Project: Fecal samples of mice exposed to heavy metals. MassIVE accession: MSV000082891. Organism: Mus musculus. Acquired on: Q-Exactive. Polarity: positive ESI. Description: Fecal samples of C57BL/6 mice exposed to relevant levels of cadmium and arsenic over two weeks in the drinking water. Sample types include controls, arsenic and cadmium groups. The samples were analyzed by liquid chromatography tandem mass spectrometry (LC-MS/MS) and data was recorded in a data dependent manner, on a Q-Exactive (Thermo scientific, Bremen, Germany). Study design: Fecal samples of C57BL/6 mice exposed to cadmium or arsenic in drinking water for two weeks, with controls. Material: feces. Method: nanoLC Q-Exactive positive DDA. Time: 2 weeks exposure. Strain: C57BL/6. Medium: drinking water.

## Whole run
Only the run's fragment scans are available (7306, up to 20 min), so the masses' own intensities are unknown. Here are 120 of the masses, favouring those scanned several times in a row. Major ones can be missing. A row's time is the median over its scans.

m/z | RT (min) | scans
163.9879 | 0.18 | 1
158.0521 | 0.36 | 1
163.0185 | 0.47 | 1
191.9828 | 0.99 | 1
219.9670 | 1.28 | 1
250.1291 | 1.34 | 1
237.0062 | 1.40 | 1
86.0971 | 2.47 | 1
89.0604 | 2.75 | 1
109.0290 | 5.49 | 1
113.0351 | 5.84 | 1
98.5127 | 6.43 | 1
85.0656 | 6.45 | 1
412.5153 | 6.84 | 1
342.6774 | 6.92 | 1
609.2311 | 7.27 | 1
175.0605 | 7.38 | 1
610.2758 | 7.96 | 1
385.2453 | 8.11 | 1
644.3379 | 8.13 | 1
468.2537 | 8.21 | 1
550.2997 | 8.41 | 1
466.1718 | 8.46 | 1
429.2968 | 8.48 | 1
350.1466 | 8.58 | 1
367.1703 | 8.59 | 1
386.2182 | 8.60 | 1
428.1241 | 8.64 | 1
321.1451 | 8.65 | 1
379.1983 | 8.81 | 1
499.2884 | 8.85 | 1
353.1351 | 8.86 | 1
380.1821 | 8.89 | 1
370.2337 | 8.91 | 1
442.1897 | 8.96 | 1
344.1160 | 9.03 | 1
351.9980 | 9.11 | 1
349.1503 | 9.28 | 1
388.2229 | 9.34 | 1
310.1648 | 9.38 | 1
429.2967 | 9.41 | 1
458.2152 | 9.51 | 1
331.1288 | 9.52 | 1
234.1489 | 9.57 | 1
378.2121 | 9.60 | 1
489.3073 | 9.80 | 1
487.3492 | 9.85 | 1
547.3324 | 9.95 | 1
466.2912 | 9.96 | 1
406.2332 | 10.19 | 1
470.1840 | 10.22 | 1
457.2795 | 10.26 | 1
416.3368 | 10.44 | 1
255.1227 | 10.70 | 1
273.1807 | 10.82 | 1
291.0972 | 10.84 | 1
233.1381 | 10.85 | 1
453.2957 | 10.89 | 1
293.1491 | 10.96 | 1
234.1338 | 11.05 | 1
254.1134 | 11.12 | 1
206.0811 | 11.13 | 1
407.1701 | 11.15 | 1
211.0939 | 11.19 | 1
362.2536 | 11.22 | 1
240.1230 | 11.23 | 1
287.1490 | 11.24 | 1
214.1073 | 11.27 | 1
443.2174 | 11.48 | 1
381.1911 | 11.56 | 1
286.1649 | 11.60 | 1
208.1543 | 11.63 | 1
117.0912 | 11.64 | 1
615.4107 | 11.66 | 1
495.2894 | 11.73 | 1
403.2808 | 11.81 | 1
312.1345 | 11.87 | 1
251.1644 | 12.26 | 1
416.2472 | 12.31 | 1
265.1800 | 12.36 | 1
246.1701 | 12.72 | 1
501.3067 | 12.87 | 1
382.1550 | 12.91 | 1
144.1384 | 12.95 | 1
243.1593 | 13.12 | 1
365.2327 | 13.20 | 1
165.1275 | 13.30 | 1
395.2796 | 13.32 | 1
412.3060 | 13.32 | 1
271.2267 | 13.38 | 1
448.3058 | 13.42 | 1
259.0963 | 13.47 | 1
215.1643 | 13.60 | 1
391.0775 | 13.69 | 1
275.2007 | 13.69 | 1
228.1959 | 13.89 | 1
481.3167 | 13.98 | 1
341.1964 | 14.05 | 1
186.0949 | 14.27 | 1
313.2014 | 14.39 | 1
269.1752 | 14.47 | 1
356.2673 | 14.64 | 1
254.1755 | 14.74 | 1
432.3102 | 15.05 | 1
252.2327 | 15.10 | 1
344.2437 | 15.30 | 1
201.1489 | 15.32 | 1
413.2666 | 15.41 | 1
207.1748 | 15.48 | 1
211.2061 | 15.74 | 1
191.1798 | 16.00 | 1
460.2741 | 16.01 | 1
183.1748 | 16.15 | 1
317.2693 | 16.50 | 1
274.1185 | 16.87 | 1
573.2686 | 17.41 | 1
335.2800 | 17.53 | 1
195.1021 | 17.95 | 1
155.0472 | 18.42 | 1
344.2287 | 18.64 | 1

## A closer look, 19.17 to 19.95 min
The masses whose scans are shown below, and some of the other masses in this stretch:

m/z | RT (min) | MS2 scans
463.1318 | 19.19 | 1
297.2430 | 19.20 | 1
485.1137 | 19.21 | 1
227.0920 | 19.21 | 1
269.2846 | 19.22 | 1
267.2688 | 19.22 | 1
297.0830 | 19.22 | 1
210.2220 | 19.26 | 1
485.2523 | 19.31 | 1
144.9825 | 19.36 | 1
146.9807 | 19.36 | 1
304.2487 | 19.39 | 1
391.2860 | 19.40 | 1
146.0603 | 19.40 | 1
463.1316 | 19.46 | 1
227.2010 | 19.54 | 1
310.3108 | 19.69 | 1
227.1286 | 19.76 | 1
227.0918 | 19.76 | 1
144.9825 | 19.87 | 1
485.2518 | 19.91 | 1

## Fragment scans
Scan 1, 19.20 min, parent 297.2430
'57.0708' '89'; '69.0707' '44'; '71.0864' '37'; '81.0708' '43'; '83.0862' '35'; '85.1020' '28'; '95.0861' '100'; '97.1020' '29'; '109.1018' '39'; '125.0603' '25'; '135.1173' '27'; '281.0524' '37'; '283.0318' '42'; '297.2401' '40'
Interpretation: The ion is C18H33O3+. This scan alone may not settle the call. Estimated probability 0.91.
Peaks: 57.0708 C4H9+ | 69.0707 C5H9+ | 71.0864 C5H11+ | 81.0708 C6H9+ | 83.0862 C6H11+ | 85.1020 C6H13+ | 95.0861 C7H11+ | 97.1020 C7H13+ | 109.1018 C8H13+ (loss of C10H20O3) | 125.0603 C7H9O2+ (loss of C11H24O) | 135.1173 C10H15+ (loss of C8H18O3)

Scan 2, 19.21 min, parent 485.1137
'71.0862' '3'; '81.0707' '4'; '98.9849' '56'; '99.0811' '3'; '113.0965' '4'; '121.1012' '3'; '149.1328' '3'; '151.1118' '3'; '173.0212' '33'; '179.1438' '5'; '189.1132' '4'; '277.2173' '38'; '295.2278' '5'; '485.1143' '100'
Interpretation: Ion formula probably C23H21F3N2NaO3S+. Another ion of the same compound would help confirm this. Estimated probability 0.90.
Peaks: 71.0862 C5H11+ | 81.0707 C6H9+ | 99.0811 C6H11O+ | 113.0965 C7H13O+ | 121.1012 C9H13+ | 149.1328 C11H17+ | 151.1118 C10H15O+ | 179.1438 C12H19O+ | 485.1143 precursor

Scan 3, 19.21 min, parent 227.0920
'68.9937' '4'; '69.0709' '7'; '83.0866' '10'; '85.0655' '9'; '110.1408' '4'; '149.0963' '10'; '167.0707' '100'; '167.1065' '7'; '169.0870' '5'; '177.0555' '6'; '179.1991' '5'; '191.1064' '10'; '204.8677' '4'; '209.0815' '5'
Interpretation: The ion is C11H15O5+. Estimated probability 0.96.
Peaks: 69.0709 C5H9+ (loss of C6H6O5) | 83.0866 C6H11+ (loss of C5H4O5) | 85.0655 C5H9O+ (loss of C6H6O4) | 149.0963 C10H13O+ (loss of CH2O4) | 167.0707 C9H11O3+ (loss of C2H4O2) | 169.0870 C9H13O3+ (loss of C2H2O2) | 177.0555 C10H9O3+ | 209.0815 C11H13O4+ (loss of H2O)

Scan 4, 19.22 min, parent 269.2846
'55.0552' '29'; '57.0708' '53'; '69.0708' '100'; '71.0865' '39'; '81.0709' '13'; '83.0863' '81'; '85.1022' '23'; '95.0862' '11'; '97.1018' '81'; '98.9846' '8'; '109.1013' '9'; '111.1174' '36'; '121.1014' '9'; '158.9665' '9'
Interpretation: A weak lead: FOH 18:1, C18H36O, [M+H]+. Estimated probability 0.58.
Peaks: 55.0552 C4H7+ | 57.0708 C4H9+ | 69.0708 C5H9+ | 71.0865 C5H11+ (loss of C13H26O) | 81.0709 C6H9+ | 83.0863 C6H11+ (loss of C12H26O) | 85.1022 C6H13+ (loss of C12H24O) | 95.0862 C7H11+ | 97.1018 C7H13+ (loss of C11H24O) | 109.1013 C8H13+ | 111.1174 C8H15+ (loss of C10H22O)

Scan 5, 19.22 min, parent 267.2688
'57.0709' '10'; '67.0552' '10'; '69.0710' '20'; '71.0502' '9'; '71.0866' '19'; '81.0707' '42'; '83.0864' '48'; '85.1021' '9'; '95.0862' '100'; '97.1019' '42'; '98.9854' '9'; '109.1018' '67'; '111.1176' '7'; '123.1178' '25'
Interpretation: A weak lead: FOH 18:2, C18H34O, [M+H]+. Estimated probability 0.53.
Peaks: 57.0709 C4H9+ | 67.0552 C5H7+ | 69.0710 C5H9+ (loss of C13H26O) | 71.0502 C4H7O+ (loss of C14H28) | 71.0866 C5H11+ (loss of C13H24O) | 81.0707 C6H9+ (loss of C12H26O) | 83.0864 C6H11+ (loss of C12H24O) | 85.1021 C6H13+ (loss of C12H22O) | 95.0862 C7H11+ (loss of C11H24O) | 97.1019 C7H13+ (loss of C11H22O) | 109.1018 C8H13+ (loss of C10H22O) | 111.1176 C8H15+ (loss of C10H20O) | 123.1178 C9H15+ (loss of C9H20O)

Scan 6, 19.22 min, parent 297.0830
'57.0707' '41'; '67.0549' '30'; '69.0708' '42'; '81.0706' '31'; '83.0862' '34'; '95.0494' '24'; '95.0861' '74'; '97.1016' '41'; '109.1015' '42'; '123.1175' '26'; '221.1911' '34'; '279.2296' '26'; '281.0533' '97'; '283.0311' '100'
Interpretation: Likely metal adduct ion. This scan alone may not settle the call. Estimated probability 0.78.

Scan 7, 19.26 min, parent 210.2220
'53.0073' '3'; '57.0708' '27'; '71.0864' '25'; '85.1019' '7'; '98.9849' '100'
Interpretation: Ion formula probably C14H28N+. Some main peaks are unassigned, so the spectrum may be mixed.

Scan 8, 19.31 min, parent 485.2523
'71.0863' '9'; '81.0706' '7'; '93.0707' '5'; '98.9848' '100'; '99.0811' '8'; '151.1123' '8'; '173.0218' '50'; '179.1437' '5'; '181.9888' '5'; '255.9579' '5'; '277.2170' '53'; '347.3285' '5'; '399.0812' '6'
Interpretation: By mass alone: 99.0811 C6H11O+, 81.0706 C6H9+, 71.0863 C5H11+. Ranked ion formulas (unconfirmed): C26H38NaO7+ 0.28. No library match.

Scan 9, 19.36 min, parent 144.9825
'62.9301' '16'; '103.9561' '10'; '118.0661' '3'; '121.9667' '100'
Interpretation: Likely inorganic or metal-containing ion. Estimated probability 0.80.

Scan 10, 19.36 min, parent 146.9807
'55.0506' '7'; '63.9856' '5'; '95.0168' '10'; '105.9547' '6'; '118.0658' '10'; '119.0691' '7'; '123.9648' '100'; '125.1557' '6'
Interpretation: Likely inorganic or metal-containing ion. Estimated probability 0.80.

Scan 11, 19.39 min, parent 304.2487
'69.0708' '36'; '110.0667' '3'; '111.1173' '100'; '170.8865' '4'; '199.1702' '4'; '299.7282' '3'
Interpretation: [M+NH4]+ of C16H30O4, probably 2,2,4-Trimethyl-1,3-pentadienol diisobutyrate, CC(C)C(=O)OCC(C)(C)C(OC(=O)C(C)C)C(C)C. Estimated probability 0.89. Likely class: Carboxylic acids and derivatives.
Peaks: 69.0708 C5H9+ | 111.1173 C8H15+ (loss of C8H19NO4)
Ranked candidates for C16H30O4 [M+NH4]+: 2,2,4-Trimethyl-1,3-pentadienol diisobutyrate, CC(C)C(=O)OCC(C)(C)C(OC(=O)C(C)C)C(C)C 0.89 | something else 0.11

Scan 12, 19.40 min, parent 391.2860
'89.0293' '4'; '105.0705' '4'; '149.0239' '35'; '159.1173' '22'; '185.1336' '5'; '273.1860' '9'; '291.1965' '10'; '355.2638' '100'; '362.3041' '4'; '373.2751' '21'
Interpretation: The ion is C24H39O4+. Estimated probability 1.00. Likely class: Steroids and steroid derivatives.
Peaks: 105.0705 C8H9+ | 149.0239 C8H5O3+ | 159.1173 C12H15+ | 185.1336 C14H17+ | 273.1860 C18H25O2+ (loss of C6H14O2) | 291.1965 C18H27O3+ (loss of C6H12O) | 355.2638 C24H35O2+ (loss of 2 H2O) | 373.2751 C24H37O3+ (loss of H2O)

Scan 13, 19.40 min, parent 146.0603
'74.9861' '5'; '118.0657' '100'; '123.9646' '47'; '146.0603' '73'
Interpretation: The ion is C9H8NO+. Estimated probability 1.00.
Peaks: 118.0657 C8H8N+ (loss of CO) | 146.0603 precursor

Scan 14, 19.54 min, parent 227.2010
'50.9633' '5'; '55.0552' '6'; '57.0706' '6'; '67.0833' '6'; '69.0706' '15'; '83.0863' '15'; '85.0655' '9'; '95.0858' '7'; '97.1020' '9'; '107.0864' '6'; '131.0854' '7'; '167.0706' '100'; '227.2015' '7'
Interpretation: C14H27O2+; most likely C14H26O2 as [M+H]+. No structure assigned. Some main peaks are unassigned, so the spectrum may be mixed.

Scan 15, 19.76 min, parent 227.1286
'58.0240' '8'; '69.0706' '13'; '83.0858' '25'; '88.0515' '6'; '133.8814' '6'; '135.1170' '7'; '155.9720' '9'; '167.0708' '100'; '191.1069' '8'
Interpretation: Ion formula probably C12H19O4+. Estimated probability 0.84.
Peaks: 69.0706 C5H9+ (loss of C7H10O4) | 83.0858 C6H11+ (loss of C6H8O4) | 135.1170 C10H15+ (loss of C2H4O4) | 167.0708 C9H11O3+ (loss of C3H8O) | 191.1069 C12H15O2+ (loss of 2 H2O)

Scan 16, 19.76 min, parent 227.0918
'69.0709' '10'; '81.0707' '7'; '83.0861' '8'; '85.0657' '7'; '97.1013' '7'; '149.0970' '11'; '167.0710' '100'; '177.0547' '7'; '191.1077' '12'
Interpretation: Ion formula probably C11H15O5+. Estimated probability 0.87.
Peaks: 69.0709 C5H9+ (loss of C6H6O5) | 81.0707 C6H9+ (loss of C5H6O5) | 83.0861 C6H11+ (loss of C5H4O5) | 85.0657 C5H9O+ (loss of C6H6O4) | 97.1013 C7H13+ (loss of C4H2O5) | 149.0970 C10H13O+ (loss of CH2O4) | 167.0710 C9H11O3+ (loss of C2H4O2) | 177.0547 C10H9O3+
Ranked candidates for C11H14O5 [M+H]+: Papyracillic acid A, C=C1C(C)C(C)(O)OC12OC(=O)C=C2OC 0.28 | something else 0.72

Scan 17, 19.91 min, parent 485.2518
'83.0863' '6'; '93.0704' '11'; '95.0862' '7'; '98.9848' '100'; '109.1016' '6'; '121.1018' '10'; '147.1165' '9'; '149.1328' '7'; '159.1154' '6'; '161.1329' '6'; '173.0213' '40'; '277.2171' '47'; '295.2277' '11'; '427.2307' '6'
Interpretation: By mass alone: 161.1329 C12H17+, 149.1328 C11H17+, 121.1018 C9H13+, 109.1016 C8H13+, 95.0862 C7H11+, 93.0704 C7H9+, 83.0863 C6H11+. Ranked ion formulas (unconfirmed): C26H38NaO7+ 0.20. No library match.

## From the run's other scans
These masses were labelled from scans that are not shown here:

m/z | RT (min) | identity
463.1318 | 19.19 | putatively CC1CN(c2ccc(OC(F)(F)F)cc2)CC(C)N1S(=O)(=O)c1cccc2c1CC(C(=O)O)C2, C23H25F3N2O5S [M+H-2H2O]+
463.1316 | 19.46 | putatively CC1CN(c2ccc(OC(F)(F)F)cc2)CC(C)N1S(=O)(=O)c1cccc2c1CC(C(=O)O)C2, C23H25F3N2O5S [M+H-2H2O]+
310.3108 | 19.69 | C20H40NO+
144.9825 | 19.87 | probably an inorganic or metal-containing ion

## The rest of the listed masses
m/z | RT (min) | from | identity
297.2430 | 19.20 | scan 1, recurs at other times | probably C18H33O3+ (perhaps background, or a peak's tail)
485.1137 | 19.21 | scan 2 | tentatively C23H21F3N2NaO3S+
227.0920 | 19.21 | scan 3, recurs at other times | C11H15O5+ (perhaps background, or a peak's tail)
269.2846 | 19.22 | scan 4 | tentatively FOH 18:1, C18H36O [M+H]+
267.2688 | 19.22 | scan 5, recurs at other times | tentatively FOH 18:2, C18H34O [M+H]+ (perhaps background, or a peak's tail)
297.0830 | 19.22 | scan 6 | probably a metal adduct ion
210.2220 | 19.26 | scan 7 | tentatively C14H28N+ (the spectrum may be mixed)
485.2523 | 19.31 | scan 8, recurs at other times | no label (perhaps background, or a peak's tail)
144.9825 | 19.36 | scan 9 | probably an inorganic or metal-containing ion
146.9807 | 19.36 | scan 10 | probably an inorganic or metal-containing ion
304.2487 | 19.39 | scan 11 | likely 2,2,4-Trimethyl-1,3-pentadienol diisobutyrate, C16H30O4 [M+NH4]+, usually a lab contaminant
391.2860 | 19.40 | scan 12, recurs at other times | C24H39O4+ (perhaps background, or a peak's tail)
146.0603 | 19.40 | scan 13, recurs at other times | C9H8NO+ (perhaps background, or a peak's tail)
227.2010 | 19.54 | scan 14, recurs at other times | probably C14H26O2 [M+H]+ (the spectrum may be mixed) (perhaps background, or a peak's tail)
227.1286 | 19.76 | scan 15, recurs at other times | tentatively C12H19O4+ (perhaps background, or a peak's tail)
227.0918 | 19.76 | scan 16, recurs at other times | tentatively C11H15O5+ (perhaps background, or a peak's tail)
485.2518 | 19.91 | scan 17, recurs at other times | no label (perhaps background, or a peak's tail)